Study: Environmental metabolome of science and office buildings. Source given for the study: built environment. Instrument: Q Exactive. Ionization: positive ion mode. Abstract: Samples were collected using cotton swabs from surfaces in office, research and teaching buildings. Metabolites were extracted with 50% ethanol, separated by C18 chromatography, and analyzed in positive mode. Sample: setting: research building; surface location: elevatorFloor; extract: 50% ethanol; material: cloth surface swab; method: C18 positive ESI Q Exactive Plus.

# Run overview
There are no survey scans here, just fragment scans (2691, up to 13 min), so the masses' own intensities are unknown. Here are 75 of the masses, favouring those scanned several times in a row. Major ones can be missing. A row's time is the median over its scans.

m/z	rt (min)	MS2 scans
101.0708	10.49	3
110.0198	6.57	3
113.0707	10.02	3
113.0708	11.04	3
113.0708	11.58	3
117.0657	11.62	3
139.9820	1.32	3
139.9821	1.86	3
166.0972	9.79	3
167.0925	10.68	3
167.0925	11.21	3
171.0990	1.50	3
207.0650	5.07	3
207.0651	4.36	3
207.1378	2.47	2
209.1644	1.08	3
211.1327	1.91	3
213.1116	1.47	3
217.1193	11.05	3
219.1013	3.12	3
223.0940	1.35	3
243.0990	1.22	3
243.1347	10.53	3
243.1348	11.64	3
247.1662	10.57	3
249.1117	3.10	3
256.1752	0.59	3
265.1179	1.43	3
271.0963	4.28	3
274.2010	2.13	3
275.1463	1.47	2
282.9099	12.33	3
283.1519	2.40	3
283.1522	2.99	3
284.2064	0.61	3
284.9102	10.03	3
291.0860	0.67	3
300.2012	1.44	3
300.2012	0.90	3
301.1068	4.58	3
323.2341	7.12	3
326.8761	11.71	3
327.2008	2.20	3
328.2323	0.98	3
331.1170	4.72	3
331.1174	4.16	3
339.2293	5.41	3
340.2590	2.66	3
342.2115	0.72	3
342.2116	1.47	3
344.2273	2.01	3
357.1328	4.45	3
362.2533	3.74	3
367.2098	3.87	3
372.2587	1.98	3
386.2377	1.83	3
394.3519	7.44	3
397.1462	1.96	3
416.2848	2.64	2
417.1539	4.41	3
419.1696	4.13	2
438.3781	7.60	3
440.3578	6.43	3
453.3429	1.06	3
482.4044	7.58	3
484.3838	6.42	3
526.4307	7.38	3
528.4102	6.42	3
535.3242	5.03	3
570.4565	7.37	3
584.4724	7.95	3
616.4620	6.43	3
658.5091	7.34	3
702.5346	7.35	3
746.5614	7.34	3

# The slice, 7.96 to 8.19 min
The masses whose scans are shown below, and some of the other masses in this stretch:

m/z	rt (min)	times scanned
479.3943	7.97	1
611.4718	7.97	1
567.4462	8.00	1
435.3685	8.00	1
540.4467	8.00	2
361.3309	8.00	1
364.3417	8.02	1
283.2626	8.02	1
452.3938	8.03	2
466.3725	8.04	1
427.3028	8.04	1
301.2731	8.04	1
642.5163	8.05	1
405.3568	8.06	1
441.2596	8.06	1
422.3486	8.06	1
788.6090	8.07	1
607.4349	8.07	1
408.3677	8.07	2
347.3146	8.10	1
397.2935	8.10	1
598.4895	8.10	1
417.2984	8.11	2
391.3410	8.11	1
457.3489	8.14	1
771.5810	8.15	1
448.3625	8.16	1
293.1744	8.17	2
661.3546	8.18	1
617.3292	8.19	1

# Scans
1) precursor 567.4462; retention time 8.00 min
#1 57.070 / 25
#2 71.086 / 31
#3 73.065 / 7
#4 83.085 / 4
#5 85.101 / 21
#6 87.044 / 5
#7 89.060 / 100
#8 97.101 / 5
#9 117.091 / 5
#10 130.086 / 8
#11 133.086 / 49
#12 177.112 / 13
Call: [M+H]+ of C30H62O9; a weak lead is CCCCCCCCCCCCCCOCCOCCOCCOCCOCCOCCOCCOCCO or something close to it. Class: Organooxygen compounds.
Assigned peaks: 177.112 C8H17O4+ | 133.086 C6H13O3+ | 117.091 C6H13O2+ | 97.101 C7H13+ | 89.060 C4H9O2+ | 87.044 C4H7O2+ | 85.101 C6H13+ | 83.085 C6H11+ | 73.065 C4H9O+ | 71.086 C5H11+ | 57.070 C4H9+

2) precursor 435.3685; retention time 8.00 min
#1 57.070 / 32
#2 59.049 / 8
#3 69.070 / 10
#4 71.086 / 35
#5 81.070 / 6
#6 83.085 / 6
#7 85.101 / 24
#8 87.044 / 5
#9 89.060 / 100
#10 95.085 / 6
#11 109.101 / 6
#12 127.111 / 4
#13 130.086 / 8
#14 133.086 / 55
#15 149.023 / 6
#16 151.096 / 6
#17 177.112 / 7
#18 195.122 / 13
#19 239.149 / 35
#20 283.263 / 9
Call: [M+H]+ of C24H50O6; a weak lead is CCCCCCCCCCCCCCOCCOCCOCCOCCOCCO or something close to it. Class: Organooxygen compounds.
Assigned peaks: 239.149 C10H23O6+ | 195.122 C8H19O5+ | 151.096 C6H15O4+ | 127.111 C8H15O+ | 109.101 C8H13+ | 95.085 C7H11+ | 87.044 C4H7O2+ | 85.101 C6H13+ | 83.085 C6H11+ | 81.070 C6H9+ | 71.086 C5H11+ | 69.070 C5H9+ | 59.049 C3H7O+ | 57.070 C4H9+

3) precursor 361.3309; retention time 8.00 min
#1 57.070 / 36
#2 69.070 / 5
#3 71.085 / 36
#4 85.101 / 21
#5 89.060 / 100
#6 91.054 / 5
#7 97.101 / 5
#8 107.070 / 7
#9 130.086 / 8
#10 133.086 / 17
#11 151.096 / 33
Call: [M+H]+ of C21H44O4; a weak lead is 2-[2-(2-pentadecoxyethoxy)ethoxy]ethanol, CCCCCCCCCCCCCCCOCCOCCOCCO or something close to it. Class: Organooxygen compounds.
Assigned peaks: 151.096 C6H15O4+ | 107.070 C4H11O3+ | 97.101 C7H13+ | 91.054 C7H7+ | 85.101 C6H13+ | 71.085 C5H11+ | 69.070 C5H9+ | 57.070 C4H9+

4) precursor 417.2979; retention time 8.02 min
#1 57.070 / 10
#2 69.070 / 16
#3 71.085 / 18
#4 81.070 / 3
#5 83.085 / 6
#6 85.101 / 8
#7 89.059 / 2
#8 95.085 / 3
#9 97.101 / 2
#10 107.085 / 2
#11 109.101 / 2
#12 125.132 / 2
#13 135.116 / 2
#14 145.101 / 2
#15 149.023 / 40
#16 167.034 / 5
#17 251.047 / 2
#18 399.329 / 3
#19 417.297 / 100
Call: By mass alone: 125.132 C9H17+, 109.101 C8H13+, 97.101 C7H13+, 95.085 C7H11+, 85.101 C6H13+, 83.085 C6H11+, 81.070 C6H9+, 71.085 C5H11+, 69.070 C5H9+, 57.070 C4H9+. Candidate ion formulas, none certain: C26H41O4+, score 0.41.

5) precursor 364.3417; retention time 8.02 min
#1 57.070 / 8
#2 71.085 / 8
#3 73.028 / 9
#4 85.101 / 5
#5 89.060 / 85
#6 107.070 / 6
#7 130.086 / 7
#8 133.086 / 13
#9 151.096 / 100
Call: [M+NH4]+ of C20H42O4; a weak lead is 2-[2-(2-tetradecoxyethoxy)ethoxy]ethanol, CCCCCCCCCCCCCCOCCOCCOCCO or something close to it. Class: Organooxygen compounds.
Assigned peaks: 151.096 C6H15O4+ | 107.070 C4H11O3+ | 85.101 C6H13+ | 73.028 C3H5O2+ | 71.085 C5H11+ | 57.070 C4H9+

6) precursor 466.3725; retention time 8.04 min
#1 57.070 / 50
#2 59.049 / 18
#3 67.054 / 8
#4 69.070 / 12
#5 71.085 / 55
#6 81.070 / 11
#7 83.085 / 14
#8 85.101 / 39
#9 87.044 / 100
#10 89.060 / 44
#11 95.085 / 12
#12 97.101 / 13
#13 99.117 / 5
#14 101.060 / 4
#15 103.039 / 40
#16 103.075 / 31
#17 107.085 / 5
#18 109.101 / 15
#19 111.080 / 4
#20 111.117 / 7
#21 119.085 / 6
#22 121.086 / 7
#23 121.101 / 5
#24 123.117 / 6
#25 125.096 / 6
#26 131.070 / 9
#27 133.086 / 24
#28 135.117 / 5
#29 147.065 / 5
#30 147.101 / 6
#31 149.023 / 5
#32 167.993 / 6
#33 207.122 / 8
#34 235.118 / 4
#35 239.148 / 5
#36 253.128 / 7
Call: Tentative composition C24H52NO7+.
Structure candidates for C24H48O7 [M+NH4]+, most likely first: CCCCCCCCCCCCCCOCCOCCOCCOCCOCC(=O)O, p=26% | CCCCCCCCCCCCOCCOCCOCCOCCOCCOC(C)=O, p=5% | none of these, p=69%
Assigned peaks: 253.128 C10H21O7+ | 239.148 C10H23O6+ | 235.118 C10H19O6+ | 207.122 C9H19O5+ | 147.101 C7H15O3+ | 147.065 C6H11O4+ | 135.117 C10H15+ | 131.070 C6H11O3+ | 125.096 C8H13O+ | 123.117 C9H15+ | 121.101 C9H13+ | 121.086 C5H13O3+ | 119.085 C9H11+ | 111.117 C8H15+ | 111.080 C7H11O+ | 109.101 C8H13+ | 107.085 C8H11+ | 103.075 C5H11O2+ | 103.039 C4H7O3+ | 101.060 C5H9O2+ | 99.117 C7H15+ | 97.101 C7H13+ | 95.085 C7H11+ | 87.044 C4H7O2+ | 85.101 C6H13+ | 83.085 C6H11+ | 81.070 C6H9+ | 71.085 C5H11+ | 69.070 C5H9+ | 67.054 C5H7+ | 59.049 C3H7O+ | 57.070 C4H9+

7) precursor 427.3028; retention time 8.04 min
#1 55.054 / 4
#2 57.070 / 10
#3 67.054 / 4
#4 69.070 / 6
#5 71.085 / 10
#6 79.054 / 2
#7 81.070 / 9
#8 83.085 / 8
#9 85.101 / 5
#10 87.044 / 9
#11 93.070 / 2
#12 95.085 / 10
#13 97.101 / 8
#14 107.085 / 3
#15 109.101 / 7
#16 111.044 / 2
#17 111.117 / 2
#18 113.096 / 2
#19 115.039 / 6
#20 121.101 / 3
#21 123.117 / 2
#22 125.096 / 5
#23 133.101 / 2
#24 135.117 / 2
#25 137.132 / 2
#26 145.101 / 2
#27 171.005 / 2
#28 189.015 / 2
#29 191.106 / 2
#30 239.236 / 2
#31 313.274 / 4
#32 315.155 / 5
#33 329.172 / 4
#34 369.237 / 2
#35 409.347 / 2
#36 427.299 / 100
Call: By mass alone: 145.101 C11H13+, 137.132 C10H17+, 135.117 C10H15+, 133.101 C10H13+, 125.096 C8H13O+, 123.117 C9H15+, 121.101 C9H13+, 115.039 C5H7O3+, 113.096 C7H13O+, 111.117 C8H15+, 111.044 C6H7O2+, 109.101 C8H13+, 107.085 C8H11+, 97.101 C7H13+, 95.085 C7H11+, 93.070 C7H9+, 87.044 C4H7O2+, 85.101 C6H13+, 83.085 C6H11+, 81.070 C6H9+, 79.054 C6H7+, 71.085 C5H11+, 69.070 C5H9+, 67.054 C5H7+, 57.070 C4H9+, 55.054 C4H7+.

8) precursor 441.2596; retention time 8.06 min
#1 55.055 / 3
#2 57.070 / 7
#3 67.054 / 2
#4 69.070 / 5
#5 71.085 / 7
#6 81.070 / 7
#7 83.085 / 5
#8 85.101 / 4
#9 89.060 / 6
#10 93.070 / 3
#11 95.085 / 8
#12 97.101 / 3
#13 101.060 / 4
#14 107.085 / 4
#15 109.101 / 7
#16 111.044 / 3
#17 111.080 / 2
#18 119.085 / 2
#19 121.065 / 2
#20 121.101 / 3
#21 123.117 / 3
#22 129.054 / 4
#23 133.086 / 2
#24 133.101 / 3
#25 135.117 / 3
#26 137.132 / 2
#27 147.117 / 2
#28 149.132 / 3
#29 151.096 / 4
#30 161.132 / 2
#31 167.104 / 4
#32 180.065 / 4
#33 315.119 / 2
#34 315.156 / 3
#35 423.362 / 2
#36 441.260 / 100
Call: By mass alone: 151.096 C6H15O4+, 149.132 C11H17+, 147.117 C11H15+, 137.132 C10H17+, 135.117 C10H15+, 133.101 C10H13+, 133.086 C6H13O3+, 129.054 C6H9O3+, 123.117 C9H15+, 121.101 C9H13+, 121.065 C8H9O+, 119.085 C9H11+, 111.080 C7H11O+, 111.044 C6H7O2+, 109.101 C8H13+, 107.085 C8H11+, 101.060 C5H9O2+, 97.101 C7H13+, 95.085 C7H11+, 93.070 C7H9+, 89.060 C4H9O2+, 85.101 C6H13+, 83.085 C6H11+, 81.070 C6H9+, 71.085 C5H11+, 69.070 C5H9+, 67.054 C5H7+, 57.070 C4H9+, 55.055 C4H7+. Possible markers: 133.086 (polyethylene glycol unit), 89.060 (polyethylene glycol unit). Candidate ion formulas, none certain: C22H37N2O7+, score 0.25.

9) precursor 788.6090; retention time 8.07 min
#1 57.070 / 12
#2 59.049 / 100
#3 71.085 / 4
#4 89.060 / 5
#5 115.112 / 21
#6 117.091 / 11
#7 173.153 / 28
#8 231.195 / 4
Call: C40H86NO13+; most likely C40H82O13 as [M+NH4]+. No structure assigned. Class: Organooxygen compounds.
Structure candidates for C40H82O13 [M+NH4]+, most likely first: CCCCOCC(C)OCC(C)OCC(C)OCC(C)OCC(C)OCC(C)OCC(C)OCC(C)OCC(C)OCC(C)OCC(C)OCC(C)O, p=40% | CCCCOC(C)COC(C)COC(C)COC(C)COC(C)COC(C)COC(C)COC(C)COC(C)COC(C)COC(C)COC(C)CO, p=26% | none of these, p=34%
Assigned peaks: 231.195 C13H27O3+ | 173.153 C10H21O2+ | 117.091 C6H13O2+ | 115.112 C7H15O+ | 89.060 C4H9O2+ | 71.085 C5H11+ | 59.049 C3H7O+ | 57.070 C4H9+

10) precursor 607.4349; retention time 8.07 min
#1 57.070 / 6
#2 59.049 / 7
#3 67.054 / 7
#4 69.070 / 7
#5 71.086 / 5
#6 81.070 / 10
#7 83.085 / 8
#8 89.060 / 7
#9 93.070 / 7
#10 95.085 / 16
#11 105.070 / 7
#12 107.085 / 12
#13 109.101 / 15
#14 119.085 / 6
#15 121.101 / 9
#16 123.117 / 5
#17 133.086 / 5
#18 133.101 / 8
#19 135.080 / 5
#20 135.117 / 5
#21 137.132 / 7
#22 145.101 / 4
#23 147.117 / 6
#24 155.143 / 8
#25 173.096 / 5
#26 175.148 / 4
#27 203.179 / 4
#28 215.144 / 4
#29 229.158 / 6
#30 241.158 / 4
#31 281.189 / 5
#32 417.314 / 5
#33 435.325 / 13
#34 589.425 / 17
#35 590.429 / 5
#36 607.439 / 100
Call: Precursor loses H2O to 589.425. By mass alone: 155.143 C10H19O+, 147.117 C11H15+, 145.101 C11H13+, 137.132 C10H17+, 135.117 C10H15+, 135.080 C9H11O+, 133.101 C10H13+, 133.086 C6H13O3+, 123.117 C9H15+, 121.101 C9H13+, 119.085 C9H11+, 109.101 C8H13+, 107.085 C8H11+, 105.070 C8H9+, 95.085 C7H11+, 93.070 C7H9+, 89.060 C4H9O2+, 83.085 C6H11+, 81.070 C6H9+, 71.086 C5H11+, 69.070 C5H9+, 67.054 C5H7+, 59.049 C3H7O+, 57.070 C4H9+. Possible markers: 133.086 (polyethylene glycol unit), 89.060 (polyethylene glycol unit).

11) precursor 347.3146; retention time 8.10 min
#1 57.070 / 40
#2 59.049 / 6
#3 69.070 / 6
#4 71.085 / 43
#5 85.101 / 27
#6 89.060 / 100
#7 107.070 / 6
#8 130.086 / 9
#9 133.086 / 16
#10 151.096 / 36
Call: Comes out with scan 5, and the two masses fit one molecule, C20H42O4, as [M+NH4]+ there and [M+H]+ here. Likely 2-[2-(2-tetradecoxyethoxy)ethoxy]ethanol, CCCCCCCCCCCCCCOCCOCCOCCO or a close isomer (C20H42O4, [M+H]+). Class: Organooxygen compounds.
Assigned peaks: 151.096 C6H15O4+ | 107.070 C4H11O3+ | 85.101 C6H13+ | 71.085 C5H11+ | 69.070 C5H9+ | 59.049 C3H7O+ | 57.070 C4H9+

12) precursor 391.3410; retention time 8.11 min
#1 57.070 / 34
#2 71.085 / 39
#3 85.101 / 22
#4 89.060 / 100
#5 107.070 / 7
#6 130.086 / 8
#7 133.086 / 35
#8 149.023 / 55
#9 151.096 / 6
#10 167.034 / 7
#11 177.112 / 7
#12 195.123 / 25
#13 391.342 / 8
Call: [M+H]+ of C22H46O5; a weak lead is 2-[2-[2-(2-tetradecoxyethoxy)ethoxy]ethoxy]ethanol, CCCCCCCCCCCCCCOCCOCCOCCOCCO or something close to it. Class: Organooxygen compounds.
Assigned peaks: 391.342 C22H47O5+ (precursor) | 195.123 C8H19O5+ | 151.096 C6H15O4+ | 107.070 C4H11O3+ | 85.101 C6H13+ | 71.085 C5H11+ | 57.070 C4H9+

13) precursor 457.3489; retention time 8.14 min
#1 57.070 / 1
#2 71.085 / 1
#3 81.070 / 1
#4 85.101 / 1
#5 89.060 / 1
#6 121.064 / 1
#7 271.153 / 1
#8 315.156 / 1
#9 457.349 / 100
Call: Tentative composition C24H50NaO6+.
Assigned peaks: 457.349 C24H50NaO6+ (precursor) | 121.064 C8H9O+ | 85.101 C6H13+ | 81.070 C6H9+ | 71.085 C5H11+ | 57.070 C4H9+

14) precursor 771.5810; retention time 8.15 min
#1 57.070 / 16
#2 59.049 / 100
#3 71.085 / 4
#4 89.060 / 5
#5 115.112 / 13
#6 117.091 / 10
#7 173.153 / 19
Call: Elutes with scan 9, and the two masses fit one molecule, C40H82O13, as [M+NH4]+ there and [M+H]+ here. That would make the ion C40H83O13+.
Assigned peaks: 173.153 C10H21O2+ | 117.091 C6H13O2+ | 115.112 C7H15O+ | 89.060 C4H9O2+ | 71.085 C5H11+ | 59.049 C3H7O+ | 57.070 C4H9+

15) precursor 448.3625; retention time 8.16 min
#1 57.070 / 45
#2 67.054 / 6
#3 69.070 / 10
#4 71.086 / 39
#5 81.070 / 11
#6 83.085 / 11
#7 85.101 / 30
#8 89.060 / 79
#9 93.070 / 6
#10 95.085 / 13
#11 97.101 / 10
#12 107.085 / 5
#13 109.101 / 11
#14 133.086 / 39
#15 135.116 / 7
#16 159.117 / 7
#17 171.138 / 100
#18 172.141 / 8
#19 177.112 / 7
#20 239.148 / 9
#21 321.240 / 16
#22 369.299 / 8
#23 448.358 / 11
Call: Candidate ion formulas, none certain: C24H50NO6+, score 0.78. Top candidate: [M+NH4]+ of C24H46O6. Assuming C24H50NO6+: assigned product ions: 369.299 C22H41O4+, 239.148 C10H23O6+, 171.138 C10H19O2+, 159.117 C12H15+, 135.116 C10H15+, 109.101 C8H13+, 107.085 C8H11+, 97.101 C7H13+, 95.085 C7H11+, 93.070 C7H9+, 85.101 C6H13+, 83.085 C6H11+, 81.070 C6H9+, 71.086 C5H11+, 69.070 C5H9+, 67.054 C5H7+, 57.070 C4H9+.

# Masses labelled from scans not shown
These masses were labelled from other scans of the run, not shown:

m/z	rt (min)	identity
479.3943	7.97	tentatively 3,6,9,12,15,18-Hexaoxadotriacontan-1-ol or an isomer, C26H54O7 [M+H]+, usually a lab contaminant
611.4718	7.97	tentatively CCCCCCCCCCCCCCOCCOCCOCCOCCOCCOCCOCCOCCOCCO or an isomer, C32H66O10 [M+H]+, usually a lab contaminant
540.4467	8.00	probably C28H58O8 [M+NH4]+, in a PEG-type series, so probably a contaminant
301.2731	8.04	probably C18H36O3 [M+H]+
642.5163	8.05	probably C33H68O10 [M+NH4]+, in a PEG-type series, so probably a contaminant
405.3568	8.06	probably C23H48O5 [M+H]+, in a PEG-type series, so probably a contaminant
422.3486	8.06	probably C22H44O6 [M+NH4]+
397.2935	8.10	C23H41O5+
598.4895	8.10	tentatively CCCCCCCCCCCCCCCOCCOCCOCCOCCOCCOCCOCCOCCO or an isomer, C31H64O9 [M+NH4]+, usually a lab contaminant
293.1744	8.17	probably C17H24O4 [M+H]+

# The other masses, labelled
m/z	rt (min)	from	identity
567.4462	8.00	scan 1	tentatively CCCCCCCCCCCCCCOCCOCCOCCOCCOCCOCCOCCOCCO or an isomer, C30H62O9 [M+H]+, usually a lab contaminant
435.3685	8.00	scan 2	tentatively CCCCCCCCCCCCCCOCCOCCOCCOCCOCCO or an isomer, C24H50O6 [M+H]+, usually a lab contaminant
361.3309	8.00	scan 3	tentatively 2-[2-(2-pentadecoxyethoxy)ethoxy]ethanol or an isomer, C21H44O4 [M+H]+, usually a lab contaminant
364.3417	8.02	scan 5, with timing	probably [M+NH4]+ of the molecule that gives 347.3146 (likely 2-[2-(2-tetradecoxyethoxy)ethoxy]ethanol or an isomer), usually a lab contaminant
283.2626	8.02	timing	probably [M+H-H2O]+ of the molecule that gives 301.2731 (C18H36O3)
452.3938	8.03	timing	probably [M+NH4]+ of the molecule that gives 435.3685 (tentatively CCCCCCCCCCCCCCOCCOCCOCCOCCOCCO or an isomer), usually a lab contaminant
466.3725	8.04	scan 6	tentatively C24H52NO7+
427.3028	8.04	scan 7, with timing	probably [M+Na]+ of the molecule that gives 422.3486 (C22H44O6)
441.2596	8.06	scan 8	unassigned
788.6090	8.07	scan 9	probably C40H82O13 [M+NH4]+
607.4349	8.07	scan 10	unassigned
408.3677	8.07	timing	probably [M+NH4]+ of the molecule that gives 391.3410 (C22H46O5), usually a lab contaminant
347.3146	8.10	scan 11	likely 2-[2-(2-tetradecoxyethoxy)ethoxy]ethanol or an isomer, C20H42O4 [M+H]+, usually a lab contaminant
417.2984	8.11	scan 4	unassigned
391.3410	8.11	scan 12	tentatively 2-[2-[2-(2-tetradecoxyethoxy)ethoxy]ethoxy]ethanol or an isomer, C22H46O5 [M+H]+, usually a lab contaminant
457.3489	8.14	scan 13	tentatively C24H50NaO6+
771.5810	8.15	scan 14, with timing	probably [M+H]+ of the molecule that gives 788.6090 (C40H82O13)
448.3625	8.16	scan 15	unassigned
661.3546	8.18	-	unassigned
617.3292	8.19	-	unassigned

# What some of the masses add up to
- At 8.00 min, 2 masses probably come from one molecule, tentatively CCCCCCCCCCCCCCOCCOCCOCCOCCOCCO or an isomer (C24H50O6), usually a lab contaminant: 435.3685 [M+H]+ and 452.3938 [M+NH4]+.
- At 8.04 min, 2 masses probably come from one molecule, C18H36O3: 301.2731 [M+H]+ and 283.2626 [M+H-H2O]+.
- At 8.06 min, 2 masses probably come from one molecule, C22H44O6: 422.3486 [M+NH4]+ and 427.3028 [M+Na]+.
- At 8.07 min, 2 masses probably come from one molecule, C40H82O13: 788.6090 [M+NH4]+ and 771.5810 [M+H]+.
- At 8.10 min, 2 masses probably come from one molecule, likely 2-[2-(2-tetradecoxyethoxy)ethoxy]ethanol or an isomer (C20H42O4), usually a lab contaminant: 347.3146 [M+H]+ and 364.3417 [M+NH4]+.
- At 8.11 min, 2 masses probably come from one molecule, tentatively 2-[2-[2-(2-tetradecoxyethoxy)ethoxy]ethoxy]ethanol or an isomer (C22H46O5), usually a lab contaminant: 391.3410 [M+H]+ and 408.3677 [M+NH4]+.